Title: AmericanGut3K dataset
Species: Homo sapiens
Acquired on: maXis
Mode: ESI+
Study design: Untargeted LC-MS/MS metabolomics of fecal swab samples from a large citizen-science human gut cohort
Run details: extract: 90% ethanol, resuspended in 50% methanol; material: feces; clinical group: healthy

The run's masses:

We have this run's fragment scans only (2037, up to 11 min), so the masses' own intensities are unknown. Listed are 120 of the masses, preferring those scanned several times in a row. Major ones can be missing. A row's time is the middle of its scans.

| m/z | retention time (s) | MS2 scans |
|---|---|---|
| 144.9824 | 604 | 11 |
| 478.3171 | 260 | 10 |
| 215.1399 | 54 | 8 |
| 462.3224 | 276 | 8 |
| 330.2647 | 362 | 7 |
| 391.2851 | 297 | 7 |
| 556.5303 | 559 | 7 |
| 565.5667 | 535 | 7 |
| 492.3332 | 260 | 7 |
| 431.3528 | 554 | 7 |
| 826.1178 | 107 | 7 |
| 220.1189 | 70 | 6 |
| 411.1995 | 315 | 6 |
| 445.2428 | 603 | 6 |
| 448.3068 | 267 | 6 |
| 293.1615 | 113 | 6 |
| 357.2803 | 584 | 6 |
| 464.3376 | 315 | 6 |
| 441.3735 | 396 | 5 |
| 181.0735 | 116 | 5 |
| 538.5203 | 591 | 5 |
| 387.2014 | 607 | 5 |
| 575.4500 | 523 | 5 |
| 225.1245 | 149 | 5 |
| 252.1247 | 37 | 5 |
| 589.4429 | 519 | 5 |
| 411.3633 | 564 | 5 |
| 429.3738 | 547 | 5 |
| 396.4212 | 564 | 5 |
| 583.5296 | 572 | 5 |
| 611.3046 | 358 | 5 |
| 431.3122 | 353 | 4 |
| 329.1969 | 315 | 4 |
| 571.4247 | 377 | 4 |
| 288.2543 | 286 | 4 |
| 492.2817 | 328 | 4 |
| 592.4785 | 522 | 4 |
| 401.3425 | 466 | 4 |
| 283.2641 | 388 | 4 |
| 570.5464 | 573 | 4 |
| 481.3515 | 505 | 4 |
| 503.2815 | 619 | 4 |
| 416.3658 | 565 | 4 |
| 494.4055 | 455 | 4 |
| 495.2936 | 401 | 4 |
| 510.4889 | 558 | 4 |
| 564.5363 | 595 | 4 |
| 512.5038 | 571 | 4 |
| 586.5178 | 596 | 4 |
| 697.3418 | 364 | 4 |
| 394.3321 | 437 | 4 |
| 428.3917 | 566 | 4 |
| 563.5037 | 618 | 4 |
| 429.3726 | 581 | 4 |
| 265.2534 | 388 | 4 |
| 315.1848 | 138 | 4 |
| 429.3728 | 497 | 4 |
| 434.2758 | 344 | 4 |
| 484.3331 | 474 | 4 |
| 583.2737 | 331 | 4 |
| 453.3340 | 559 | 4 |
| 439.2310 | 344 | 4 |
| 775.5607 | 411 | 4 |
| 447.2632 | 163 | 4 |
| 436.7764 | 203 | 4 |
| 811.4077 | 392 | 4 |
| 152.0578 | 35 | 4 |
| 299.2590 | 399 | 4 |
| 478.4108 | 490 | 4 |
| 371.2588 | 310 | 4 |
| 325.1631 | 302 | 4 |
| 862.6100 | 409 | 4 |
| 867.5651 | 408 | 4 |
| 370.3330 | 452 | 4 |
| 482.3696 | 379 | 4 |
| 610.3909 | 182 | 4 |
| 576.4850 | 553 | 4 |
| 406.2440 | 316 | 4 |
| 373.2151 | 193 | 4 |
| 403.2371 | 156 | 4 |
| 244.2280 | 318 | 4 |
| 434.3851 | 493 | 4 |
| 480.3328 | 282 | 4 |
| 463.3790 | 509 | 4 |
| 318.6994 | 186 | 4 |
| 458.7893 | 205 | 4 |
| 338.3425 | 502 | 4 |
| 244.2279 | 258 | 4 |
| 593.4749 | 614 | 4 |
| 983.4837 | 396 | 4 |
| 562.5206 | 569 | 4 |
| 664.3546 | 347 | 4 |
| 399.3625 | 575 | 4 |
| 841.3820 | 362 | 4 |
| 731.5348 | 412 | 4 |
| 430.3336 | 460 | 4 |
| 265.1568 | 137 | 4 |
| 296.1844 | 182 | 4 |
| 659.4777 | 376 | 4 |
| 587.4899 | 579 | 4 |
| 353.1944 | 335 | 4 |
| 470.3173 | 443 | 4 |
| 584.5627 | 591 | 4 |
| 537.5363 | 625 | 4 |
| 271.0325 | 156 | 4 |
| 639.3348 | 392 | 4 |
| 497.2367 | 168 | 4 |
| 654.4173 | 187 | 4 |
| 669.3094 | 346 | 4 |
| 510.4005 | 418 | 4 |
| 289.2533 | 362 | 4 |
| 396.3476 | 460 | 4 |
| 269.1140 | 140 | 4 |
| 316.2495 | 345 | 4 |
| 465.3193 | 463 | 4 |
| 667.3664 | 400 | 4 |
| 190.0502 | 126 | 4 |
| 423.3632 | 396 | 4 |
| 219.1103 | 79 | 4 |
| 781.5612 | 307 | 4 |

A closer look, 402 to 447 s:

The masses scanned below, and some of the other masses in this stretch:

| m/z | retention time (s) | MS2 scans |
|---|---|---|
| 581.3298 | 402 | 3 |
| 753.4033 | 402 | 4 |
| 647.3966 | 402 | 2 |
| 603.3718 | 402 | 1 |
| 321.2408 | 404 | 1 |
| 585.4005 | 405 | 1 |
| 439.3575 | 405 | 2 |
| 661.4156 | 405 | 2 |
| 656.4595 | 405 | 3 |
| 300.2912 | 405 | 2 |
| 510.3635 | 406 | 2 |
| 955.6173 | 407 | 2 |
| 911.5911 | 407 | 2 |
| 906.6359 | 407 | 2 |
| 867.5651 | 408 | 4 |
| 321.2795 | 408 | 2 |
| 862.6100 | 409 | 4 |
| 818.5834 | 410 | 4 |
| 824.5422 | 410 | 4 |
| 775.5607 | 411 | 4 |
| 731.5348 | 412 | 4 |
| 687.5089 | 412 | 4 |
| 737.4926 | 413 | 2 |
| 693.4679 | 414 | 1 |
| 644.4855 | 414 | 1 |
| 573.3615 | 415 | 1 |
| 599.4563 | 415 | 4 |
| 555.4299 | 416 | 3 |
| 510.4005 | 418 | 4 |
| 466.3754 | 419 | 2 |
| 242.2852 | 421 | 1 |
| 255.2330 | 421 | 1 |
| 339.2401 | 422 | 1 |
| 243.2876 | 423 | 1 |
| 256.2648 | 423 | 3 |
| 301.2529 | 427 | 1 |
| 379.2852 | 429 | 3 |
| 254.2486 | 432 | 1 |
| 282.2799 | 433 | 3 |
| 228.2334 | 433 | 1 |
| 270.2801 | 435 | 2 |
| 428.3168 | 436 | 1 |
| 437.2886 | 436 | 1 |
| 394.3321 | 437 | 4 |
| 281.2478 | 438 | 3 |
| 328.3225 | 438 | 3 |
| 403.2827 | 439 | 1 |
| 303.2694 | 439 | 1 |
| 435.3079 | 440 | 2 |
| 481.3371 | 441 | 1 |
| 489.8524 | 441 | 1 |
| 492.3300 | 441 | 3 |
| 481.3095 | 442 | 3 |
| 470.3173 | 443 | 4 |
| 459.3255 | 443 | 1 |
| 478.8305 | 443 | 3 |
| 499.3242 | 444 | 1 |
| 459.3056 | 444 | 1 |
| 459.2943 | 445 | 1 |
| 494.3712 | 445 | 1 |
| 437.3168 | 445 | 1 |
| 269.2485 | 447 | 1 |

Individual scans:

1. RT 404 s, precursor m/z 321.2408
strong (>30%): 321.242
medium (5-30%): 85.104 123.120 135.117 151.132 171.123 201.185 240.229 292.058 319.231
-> Best ion formula, uncertain: C18H34NaO3+. A better scan would help confirm this.

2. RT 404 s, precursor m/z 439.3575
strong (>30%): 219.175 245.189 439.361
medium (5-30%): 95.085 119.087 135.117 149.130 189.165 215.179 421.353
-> Composition C30H47O2+; not identified further. (p = 0.99).
Peak assignments:
- 95.085 C7H11+
- 119.087 C9H11+
- 135.117 C10H15+
- 189.165 C14H21+
- 215.179 C16H23+
- 219.175 C15H23O+
- 245.189 C17H25O+
- 439.361 precursor

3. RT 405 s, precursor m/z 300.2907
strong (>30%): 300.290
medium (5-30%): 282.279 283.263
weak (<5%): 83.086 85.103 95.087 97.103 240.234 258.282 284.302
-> Tentatively Palmitoylethanolamide, CCCCCCCCCCCCCCCC(=O)NCCO or a related isomer (C18H37NO2, [M+H]+). (p = 0.56).
Candidates for C18H37NO2 [M+H]+, with the chance of each:
- Palmitoylethanolamide, CCCCCCCCCCCCCCCC(=O)NCCO, p=0.35
- something else, p=0.65
Peak assignments:
- 83.086 C6H11+
- 95.087 C7H11+
- 240.234 C15H30NO+ loss of C3H8O
- 258.282 C16H36NO+ loss of C2H2O
- 282.279 C18H36NO+ loss of H2O
- 283.263 C18H35O2+ loss of NH3
- 300.290 precursor

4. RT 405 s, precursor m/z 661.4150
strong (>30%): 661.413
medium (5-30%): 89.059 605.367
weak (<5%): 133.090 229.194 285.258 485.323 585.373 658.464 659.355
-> Best ion formula, uncertain: C34H61O12+. A better scan would help confirm this.

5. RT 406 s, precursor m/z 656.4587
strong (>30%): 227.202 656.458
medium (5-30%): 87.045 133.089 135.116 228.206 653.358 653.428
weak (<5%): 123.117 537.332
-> [M+NH4]+ of C32H62O12; probably CCCCCCCCCCCC(=O)OCCOCCOCCOCCOCCOCCOCCOCCOCCOC(C)=O or a near isomer. (p = 0.75). Class: Fatty Acyls. A better scan would help confirm this.
Peak assignments:
- 87.045 C4H7O2+
- 123.117 C9H15+
- 135.116 C10H15+
- 227.202 C14H27O2+

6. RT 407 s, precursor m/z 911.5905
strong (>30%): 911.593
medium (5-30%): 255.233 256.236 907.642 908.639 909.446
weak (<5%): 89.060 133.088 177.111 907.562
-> [M+Na]+ of C44H88O17; probably CCCCCCCCCCCCCC(=O)OCCOCCOCCOCCOCCOCCOCCOCCOCCOCCOCCOCCOCCOCCOCCO or a near isomer.

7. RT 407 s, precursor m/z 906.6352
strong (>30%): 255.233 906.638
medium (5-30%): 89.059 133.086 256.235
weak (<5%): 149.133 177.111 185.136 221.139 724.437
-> Appears at about the same time as scan 6, and the two masses fit one molecule, C44H88O17, as [M+Na]+ there and [M+NH4]+ here. [M+NH4]+ of C44H88O17; probably CCCCCCCCCCCCCC(=O)OCCOCCOCCOCCOCCOCCOCCOCCOCCOCCOCCOCCOCCOCCOCCO or a near isomer. (p = 0.76).
Peak assignments:
- 89.059 C4H9O2+
- 133.086 C6H13O3+
- 255.233 C16H31O2+
- 906.638 precursor

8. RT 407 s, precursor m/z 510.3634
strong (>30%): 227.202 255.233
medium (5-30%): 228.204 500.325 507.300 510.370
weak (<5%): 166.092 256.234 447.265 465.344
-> Best ion formula, uncertain: C25H52NO9+. (p = 0.66).
Candidates for C25H48O9 [M+NH4]+, with the chance of each:
- CCCCCCCCCCCC(=O)OCCOCCOCCOCCOCCOCC(=O)OC, p=0.42
- CCCCCCCCCCCC(=O)OCCOCCOCCOCCOCCOCCC(=O)O, p=0.12
- something else, p=0.46
Peak assignments:
- 227.202 C14H27O2+
- 255.233 C16H31O2+
- 465.344 C24H49O8+ loss of CH3NO

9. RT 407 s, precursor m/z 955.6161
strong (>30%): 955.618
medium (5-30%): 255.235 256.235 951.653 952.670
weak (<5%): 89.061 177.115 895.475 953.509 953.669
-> Composition C46H92NaO18+; not identified further. Another ion of the same compound would help confirm this.

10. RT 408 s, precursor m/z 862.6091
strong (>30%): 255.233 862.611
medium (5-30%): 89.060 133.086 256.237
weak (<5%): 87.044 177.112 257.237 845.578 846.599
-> [M+NH4]+ of C42H84O16; probably CCCCCCCCCCCCCC(=O)OCCOCCOCCOCCOCCOCCOCCOCCOCCOCCOCCOCCOCCOCCO or a near isomer. (p = 0.78). Class: Fatty Acyls.
Peak assignments:
- 89.060 C4H9O2+
- 133.086 C6H13O3+
- 255.233 C16H31O2+
- 862.611 precursor

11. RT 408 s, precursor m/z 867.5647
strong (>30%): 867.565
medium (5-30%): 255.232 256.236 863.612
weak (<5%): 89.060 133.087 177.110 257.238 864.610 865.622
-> Comes out with scan 10, and together they fit one molecule, C42H84O16, as [M+NH4]+ there and [M+Na]+ here. The ion is then C42H84NaO16+.

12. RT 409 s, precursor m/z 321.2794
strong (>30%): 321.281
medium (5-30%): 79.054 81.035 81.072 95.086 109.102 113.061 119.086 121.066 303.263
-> Composition C21H37O2+; not identified further. (p = 0.90).
Candidates for C21H36O2 [M+H]+, with the chance of each:
- pregnanediol, CC(O)C1CCC2C3CCC4CC(O)CCC4(C)C3CCC12C, p=0.10
- 1-hydroxyhenicosa-2,12,15-trien-4-one, CCCCCC=CCC=CCCCCCCCC(=O)C=CCO, p=0.04
- bolasterone m, CC1CC2CC(O)CCC2(C)C2CCC3(C)C(CCC3(C)O)C12, p=0.03
- something else, p=0.83
Peak assignments:
- 79.054 C6H7+
- 81.035 C5H5O+
- 95.086 C7H11+
- 109.102 C8H13+
- 113.061 C6H9O2+
- 119.086 C9H11+
- 121.066 C8H9O+
- 321.281 precursor

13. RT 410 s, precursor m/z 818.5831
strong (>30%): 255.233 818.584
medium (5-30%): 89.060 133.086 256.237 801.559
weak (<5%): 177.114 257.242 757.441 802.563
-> [M+NH4]+ of C40H80O15; probably CCCCCCCCCCCCCC(=O)OCCOCCOCCOCCOCCOCCOCCOCCOCCOCCOCCOCCOCCO or a near isomer. (p = 0.78). Class: Fatty Acyls.
Peak assignments:
- 89.060 C4H9O2+
- 133.086 C6H13O3+
- 255.233 C16H31O2+
- 801.559 C40H81O15+ loss of NH3
- 818.584 precursor

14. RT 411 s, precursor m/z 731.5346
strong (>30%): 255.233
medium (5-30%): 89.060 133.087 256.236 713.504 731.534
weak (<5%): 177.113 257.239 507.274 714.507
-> Best ion formula, uncertain: C37H77O13+. What was isolated is the M+2 isotope of that ion. (p = 0.75)

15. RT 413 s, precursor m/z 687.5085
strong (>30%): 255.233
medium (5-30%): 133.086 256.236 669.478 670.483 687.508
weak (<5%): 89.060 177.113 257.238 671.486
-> Best ion formula, uncertain: C35H73O12+. What was isolated is the M+2 isotope of that ion. (p = 0.69)

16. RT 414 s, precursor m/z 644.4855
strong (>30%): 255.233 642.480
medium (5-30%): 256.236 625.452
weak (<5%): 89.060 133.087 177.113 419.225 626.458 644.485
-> Best ion formula, uncertain: C34H71KNO7+. Another ion of the same compound would help confirm this. (p = 0.73).
Peak assignments:
- 255.233 C16H31O2+

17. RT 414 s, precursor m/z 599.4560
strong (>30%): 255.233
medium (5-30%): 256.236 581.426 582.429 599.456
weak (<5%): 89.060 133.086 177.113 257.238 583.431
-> Best ion formula, uncertain: C31H65O10+. What was isolated is the M+2 isotope of that ion. (p = 0.61)

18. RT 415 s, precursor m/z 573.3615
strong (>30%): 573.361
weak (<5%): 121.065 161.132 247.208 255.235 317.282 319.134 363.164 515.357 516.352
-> Likely formula C28H54O10 ([M+Na]+, ion C28H54NaO10+). A better scan would help confirm this. (p = 0.88).
Candidates for C28H54O10 [M+Na]+, with the chance of each:
- CCCCCCCCCCCCCC(=O)OCCOCCOCCOCCOCCOCCOCC(=O)O (in silico), p=0.18
- something else, p=0.82
Peak assignments:
- 121.065 C8H9O+
- 161.132 C12H17+
- 247.208 C17H27O+
- 255.235 C16H31O2+
- 317.282 C20H38NaO+
- 573.361 precursor

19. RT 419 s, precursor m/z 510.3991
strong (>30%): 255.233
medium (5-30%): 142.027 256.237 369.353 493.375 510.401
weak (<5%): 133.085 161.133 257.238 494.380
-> Tentatively CCCCCCCCCCCCCC(=O)OCCOCCOCCOCCOCCOCCO or a related isomer (C26H52O8, [M+NH4]+). (p = 0.60). Class: Fatty Acyls.
Peak assignments:
- 255.233 C16H31O2+
- 493.375 C26H53O8+ loss of NH3
- 510.401 precursor

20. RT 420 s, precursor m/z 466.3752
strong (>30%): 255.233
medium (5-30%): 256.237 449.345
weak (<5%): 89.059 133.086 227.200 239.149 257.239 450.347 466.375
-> Tentatively CCCCCCCCCCCCCC(=O)OCCOCCOCCOCCOCCO or a related isomer (C24H48O7, [M+NH4]+). (p = 0.67). Class: Fatty Acyls.
Peak assignments:
- 255.233 C16H31O2+
- 449.345 C24H49O7+ loss of NH3
- 466.375 precursor

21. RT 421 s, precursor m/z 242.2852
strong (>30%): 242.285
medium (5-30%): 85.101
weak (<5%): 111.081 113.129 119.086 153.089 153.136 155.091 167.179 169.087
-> Composition C16H36N+; not identified further.

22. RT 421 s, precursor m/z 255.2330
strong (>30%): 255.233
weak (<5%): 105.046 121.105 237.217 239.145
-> Composition C16H31O2+; not identified further. A better scan would help confirm this.

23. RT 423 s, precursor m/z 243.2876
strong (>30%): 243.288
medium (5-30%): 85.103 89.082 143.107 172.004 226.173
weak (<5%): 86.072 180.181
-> Best ion formula, uncertain: C16H36N+. What was isolated is the M+1 isotope of that ion.

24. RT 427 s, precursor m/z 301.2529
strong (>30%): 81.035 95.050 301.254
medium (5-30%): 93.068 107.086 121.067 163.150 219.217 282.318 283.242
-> Composition C21H33O+; not identified further.

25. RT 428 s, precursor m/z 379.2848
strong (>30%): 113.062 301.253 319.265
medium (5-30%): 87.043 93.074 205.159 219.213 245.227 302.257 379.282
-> Best ion formula, uncertain: C23H39O4+. (p = 0.81).
Peak assignments:
- 87.043 C4H7O2+
- 205.159 C14H21O+
- 219.213 C16H27+
- 245.227 C18H29+
- 301.253 C21H33O+ loss of C2H6O3
- 319.265 C21H35O2+ loss of C2H4O2
- 379.282 precursor

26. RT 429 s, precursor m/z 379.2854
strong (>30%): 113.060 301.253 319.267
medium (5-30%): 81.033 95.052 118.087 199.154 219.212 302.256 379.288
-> Composition C23H39O4+; not identified further. (p = 1.00).
Peak assignments:
- 81.033 C5H5O+
- 113.060 C6H9O2+
- 219.212 C16H27+
- 301.253 C21H33O+ loss of C2H6O3
- 319.267 C21H35O2+ loss of C2H4O2
- 379.288 precursor

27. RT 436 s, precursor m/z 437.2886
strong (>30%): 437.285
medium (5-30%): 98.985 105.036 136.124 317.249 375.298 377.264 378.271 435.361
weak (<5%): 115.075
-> Best ion formula, uncertain: C23H42NaO6+. A better scan would help confirm this.

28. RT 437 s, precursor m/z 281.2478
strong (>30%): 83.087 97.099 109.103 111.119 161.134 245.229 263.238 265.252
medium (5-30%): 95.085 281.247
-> Tentatively the lipid FA 18:2 (C18H32O2, [M+H]+). (p = 0.51).
Peak assignments:
- 83.087 C6H11+
- 95.085 C7H11+
- 109.103 C8H13+
- 111.119 C8H15+
- 245.229 C18H29+ loss of 2 H2O
- 263.238 C18H31O+ loss of H2O
- 281.247 precursor

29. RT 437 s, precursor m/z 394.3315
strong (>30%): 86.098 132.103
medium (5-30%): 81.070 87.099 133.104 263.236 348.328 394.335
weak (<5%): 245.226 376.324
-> Tentatively the lipid FA 18:2 amide of leucine (C24H43NO3, [M+H]+). (p = 0.64).
Peak assignments:
- 81.070 C6H9+
- 86.098 C5H12N+
- 132.103 C6H14NO2+
- 245.226 C18H29+
- 263.236 C18H31O+
- 348.328 C23H42NO+ loss of CH2O2
- 376.324 C24H42NO2+ loss of H2O
- 394.335 precursor

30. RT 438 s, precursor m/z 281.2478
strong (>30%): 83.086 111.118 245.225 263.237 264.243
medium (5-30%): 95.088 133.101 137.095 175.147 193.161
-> Composition C18H33O2+; not identified further. (p = 1.00).
Peak assignments:
- 83.086 C6H11+
- 111.118 C8H15+
- 133.101 C10H13+
- 137.095 C9H13O+
- 193.161 C13H21O+ loss of C5H12O
- 263.237 C18H31O+ loss of H2O

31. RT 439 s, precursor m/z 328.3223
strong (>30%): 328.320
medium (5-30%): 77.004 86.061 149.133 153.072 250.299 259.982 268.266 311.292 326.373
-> Best ion formula, uncertain: C20H42NO2+.

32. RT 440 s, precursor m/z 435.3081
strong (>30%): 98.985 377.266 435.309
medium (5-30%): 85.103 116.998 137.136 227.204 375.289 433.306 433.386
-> Best ion formula, uncertain: C24H44NaO5+. Another ion of the same compound would help confirm this.

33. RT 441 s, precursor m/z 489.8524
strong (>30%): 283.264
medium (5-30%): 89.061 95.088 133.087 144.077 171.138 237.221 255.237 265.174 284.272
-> Fragments with one fitting formula: 89.061 C4H9O2+.

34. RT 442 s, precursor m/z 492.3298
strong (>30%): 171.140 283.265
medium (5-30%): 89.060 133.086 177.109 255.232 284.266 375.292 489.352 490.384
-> Best ion formula, uncertain: C28H46NO6+. A better scan would help confirm this. (p = 0.80).
Peak assignments:
- 171.140 C10H19O2+
- 255.232 C16H31O2+
- 283.265 C18H35O2+
- 375.292 C24H39O3+

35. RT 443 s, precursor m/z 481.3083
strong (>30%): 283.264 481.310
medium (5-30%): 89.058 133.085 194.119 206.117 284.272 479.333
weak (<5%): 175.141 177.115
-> Best ion formula, uncertain: C29H46KO3+. Another ion of the same compound would help confirm this. (p = 0.73).
Peak assignments:
- 283.264 C18H35O2+
- 481.310 precursor

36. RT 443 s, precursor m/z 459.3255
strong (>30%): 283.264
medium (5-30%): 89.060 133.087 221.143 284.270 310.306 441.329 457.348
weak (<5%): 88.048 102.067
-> Best ion formula, uncertain: C27H43N2O4+. A better scan would help confirm this. (p = 0.71).
Peak assignments:
- 283.264 C18H35O2+

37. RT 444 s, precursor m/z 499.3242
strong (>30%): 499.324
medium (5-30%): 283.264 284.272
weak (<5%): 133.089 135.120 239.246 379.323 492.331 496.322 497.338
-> Best ion formula, uncertain: C29H48NaO3S+. Another ion of the same compound would help confirm this. (p = 0.69).
Peak assignments:
- 283.264 C18H35O2+
- 499.324 precursor

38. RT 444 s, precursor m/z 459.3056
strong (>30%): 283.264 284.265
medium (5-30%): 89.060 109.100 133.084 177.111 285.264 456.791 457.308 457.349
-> Fragments with one fitting formula: 89.060 C4H9O2+.

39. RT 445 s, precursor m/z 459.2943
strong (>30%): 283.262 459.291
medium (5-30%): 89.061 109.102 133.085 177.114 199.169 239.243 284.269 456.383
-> Losses from the precursor: C6H8O6 to 283.262. Fragments with one fitting formula: 109.102 C8H13+, 89.061 C4H9O2+.

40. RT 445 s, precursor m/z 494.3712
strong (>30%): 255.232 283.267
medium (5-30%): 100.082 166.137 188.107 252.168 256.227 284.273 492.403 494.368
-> Best ion formula, uncertain: C29H52NO3S+. A better scan would help confirm this. (p = 0.73).
Peak assignments:
- 188.107 C12H14NO+
- 255.232 C16H31O2+
- 256.227 C15H30NO2+
- 283.267 C18H35O2+
- 494.368 precursor

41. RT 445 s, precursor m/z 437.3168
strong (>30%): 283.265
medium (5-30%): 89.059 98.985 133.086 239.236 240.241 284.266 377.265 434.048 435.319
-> Fragments with one fitting formula: 89.059 C4H9O2+.

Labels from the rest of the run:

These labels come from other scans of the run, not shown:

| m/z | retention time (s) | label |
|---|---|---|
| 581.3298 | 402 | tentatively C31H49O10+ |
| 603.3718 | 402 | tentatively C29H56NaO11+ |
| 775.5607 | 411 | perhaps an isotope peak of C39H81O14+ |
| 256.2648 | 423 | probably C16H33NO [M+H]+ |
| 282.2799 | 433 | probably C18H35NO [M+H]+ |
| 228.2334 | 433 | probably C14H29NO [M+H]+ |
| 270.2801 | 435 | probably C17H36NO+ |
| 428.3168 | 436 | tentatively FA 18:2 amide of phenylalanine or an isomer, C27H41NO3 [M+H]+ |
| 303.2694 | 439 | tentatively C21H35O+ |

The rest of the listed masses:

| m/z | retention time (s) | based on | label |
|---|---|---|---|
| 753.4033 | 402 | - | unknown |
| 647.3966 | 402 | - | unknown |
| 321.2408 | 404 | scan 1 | tentatively C18H34NaO3+ |
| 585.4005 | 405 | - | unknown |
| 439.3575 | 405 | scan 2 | C30H47O2+ |
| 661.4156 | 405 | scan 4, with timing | tentatively C34H61O12+, though it may just be [M+Na]+ of the molecule that gives 656.4595 (C32H62O12), usually a lab contaminant |
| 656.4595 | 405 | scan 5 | likely CCCCCCCCCCCC(=O)OCCOCCOCCOCCOCCOCCOCCOCCOCCOC(C)=O or an isomer, C32H62O12 [M+NH4]+, usually a lab contaminant |
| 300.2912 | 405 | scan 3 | tentatively Palmitoylethanolamide or an isomer, C18H37NO2 [M+H]+ |
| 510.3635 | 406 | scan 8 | tentatively C25H52NO9+ |
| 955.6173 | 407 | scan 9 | probably C46H92NaO18+ |
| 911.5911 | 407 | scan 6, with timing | probably [M+Na]+ of the molecule that gives 906.6359 (C44H88O17), usually a lab contaminant |
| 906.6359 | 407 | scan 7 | likely CCCCCCCCCCCCCC(=O)OCCOCCOCCOCCOCCOCCOCCOCCOCCOCCOCCOCCOCCOCCOCCO or an isomer, C44H88O17 [M+NH4]+, usually a lab contaminant |
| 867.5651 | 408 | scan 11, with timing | probably [M+Na]+ of the molecule that gives 862.6100 (C42H84O16), usually a lab contaminant |
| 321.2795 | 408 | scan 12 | C21H37O2+ |
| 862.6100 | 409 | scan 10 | likely CCCCCCCCCCCCCC(=O)OCCOCCOCCOCCOCCOCCOCCOCCOCCOCCOCCOCCOCCOCCO or an isomer, C42H84O16 [M+NH4]+, usually a lab contaminant |
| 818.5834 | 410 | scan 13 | likely CCCCCCCCCCCCCC(=O)OCCOCCOCCOCCOCCOCCOCCOCCOCCOCCOCCOCCOCCO or an isomer, C40H80O15 [M+NH4]+, usually a lab contaminant |
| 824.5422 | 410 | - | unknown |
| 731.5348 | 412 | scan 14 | perhaps an isotope peak of C37H77O13+ |
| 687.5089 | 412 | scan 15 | perhaps an isotope peak of C35H73O12+ |
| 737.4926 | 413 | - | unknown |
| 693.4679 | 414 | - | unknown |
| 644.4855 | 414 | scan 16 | tentatively C34H71KNO7+ |
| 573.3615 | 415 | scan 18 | probably C28H54O10 [M+Na]+ |
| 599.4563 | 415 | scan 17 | perhaps an isotope peak of C31H65O10+ |
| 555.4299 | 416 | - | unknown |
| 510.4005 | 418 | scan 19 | tentatively CCCCCCCCCCCCCC(=O)OCCOCCOCCOCCOCCOCCO or an isomer, C26H52O8 [M+NH4]+, usually a lab contaminant |
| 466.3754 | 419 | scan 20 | tentatively CCCCCCCCCCCCCC(=O)OCCOCCOCCOCCOCCO or an isomer, C24H48O7 [M+NH4]+, usually a lab contaminant |
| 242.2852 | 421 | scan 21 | probably C16H36N+ |
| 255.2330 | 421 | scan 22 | probably C16H31O2+ |
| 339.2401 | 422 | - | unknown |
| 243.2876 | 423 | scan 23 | perhaps an isotope peak of C16H36N+ |
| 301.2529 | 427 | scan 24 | probably C21H33O+ |
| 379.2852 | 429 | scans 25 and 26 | tentatively C23H39O4+ |
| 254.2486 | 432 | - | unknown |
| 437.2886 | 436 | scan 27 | tentatively C23H42NaO6+ |
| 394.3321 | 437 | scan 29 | tentatively FA 18:2 amide of leucine, C24H43NO3 [M+H]+ |
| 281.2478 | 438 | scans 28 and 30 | tentatively FA 18:2, C18H32O2 [M+H]+ |
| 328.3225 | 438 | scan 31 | tentatively C20H42NO2+ |
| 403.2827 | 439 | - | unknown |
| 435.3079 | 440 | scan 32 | tentatively C24H44NaO5+ |
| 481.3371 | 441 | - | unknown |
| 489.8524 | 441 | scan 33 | unknown |
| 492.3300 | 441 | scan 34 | tentatively C28H46NO6+ |
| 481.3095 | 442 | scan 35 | tentatively C29H46KO3+ |
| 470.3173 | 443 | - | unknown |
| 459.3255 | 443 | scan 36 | tentatively C27H43N2O4+ |
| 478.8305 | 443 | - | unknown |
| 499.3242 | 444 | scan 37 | tentatively C29H48NaO3S+ |
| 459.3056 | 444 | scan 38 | unknown |
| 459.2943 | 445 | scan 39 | unknown |
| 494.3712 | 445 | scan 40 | tentatively C29H52NO3S+ |
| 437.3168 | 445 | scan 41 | unknown |
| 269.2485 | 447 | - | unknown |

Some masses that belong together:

- At 407 s, 2 masses probably come from one molecule, likely CCCCCCCCCCCCCC(=O)OCCOCCOCCOCCOCCOCCOCCOCCOCCOCCOCCOCCOCCOCCOCCO or an isomer (C44H88O17), usually a lab contaminant: 906.6359 [M+NH4]+ and 911.5911 [M+Na]+.
- At 409 s, 2 masses probably come from one molecule, likely CCCCCCCCCCCCCC(=O)OCCOCCOCCOCCOCCOCCOCCOCCOCCOCCOCCOCCOCCOCCO or an isomer (C42H84O16), usually a lab contaminant: 862.6100 [M+NH4]+ and 867.5651 [M+Na]+.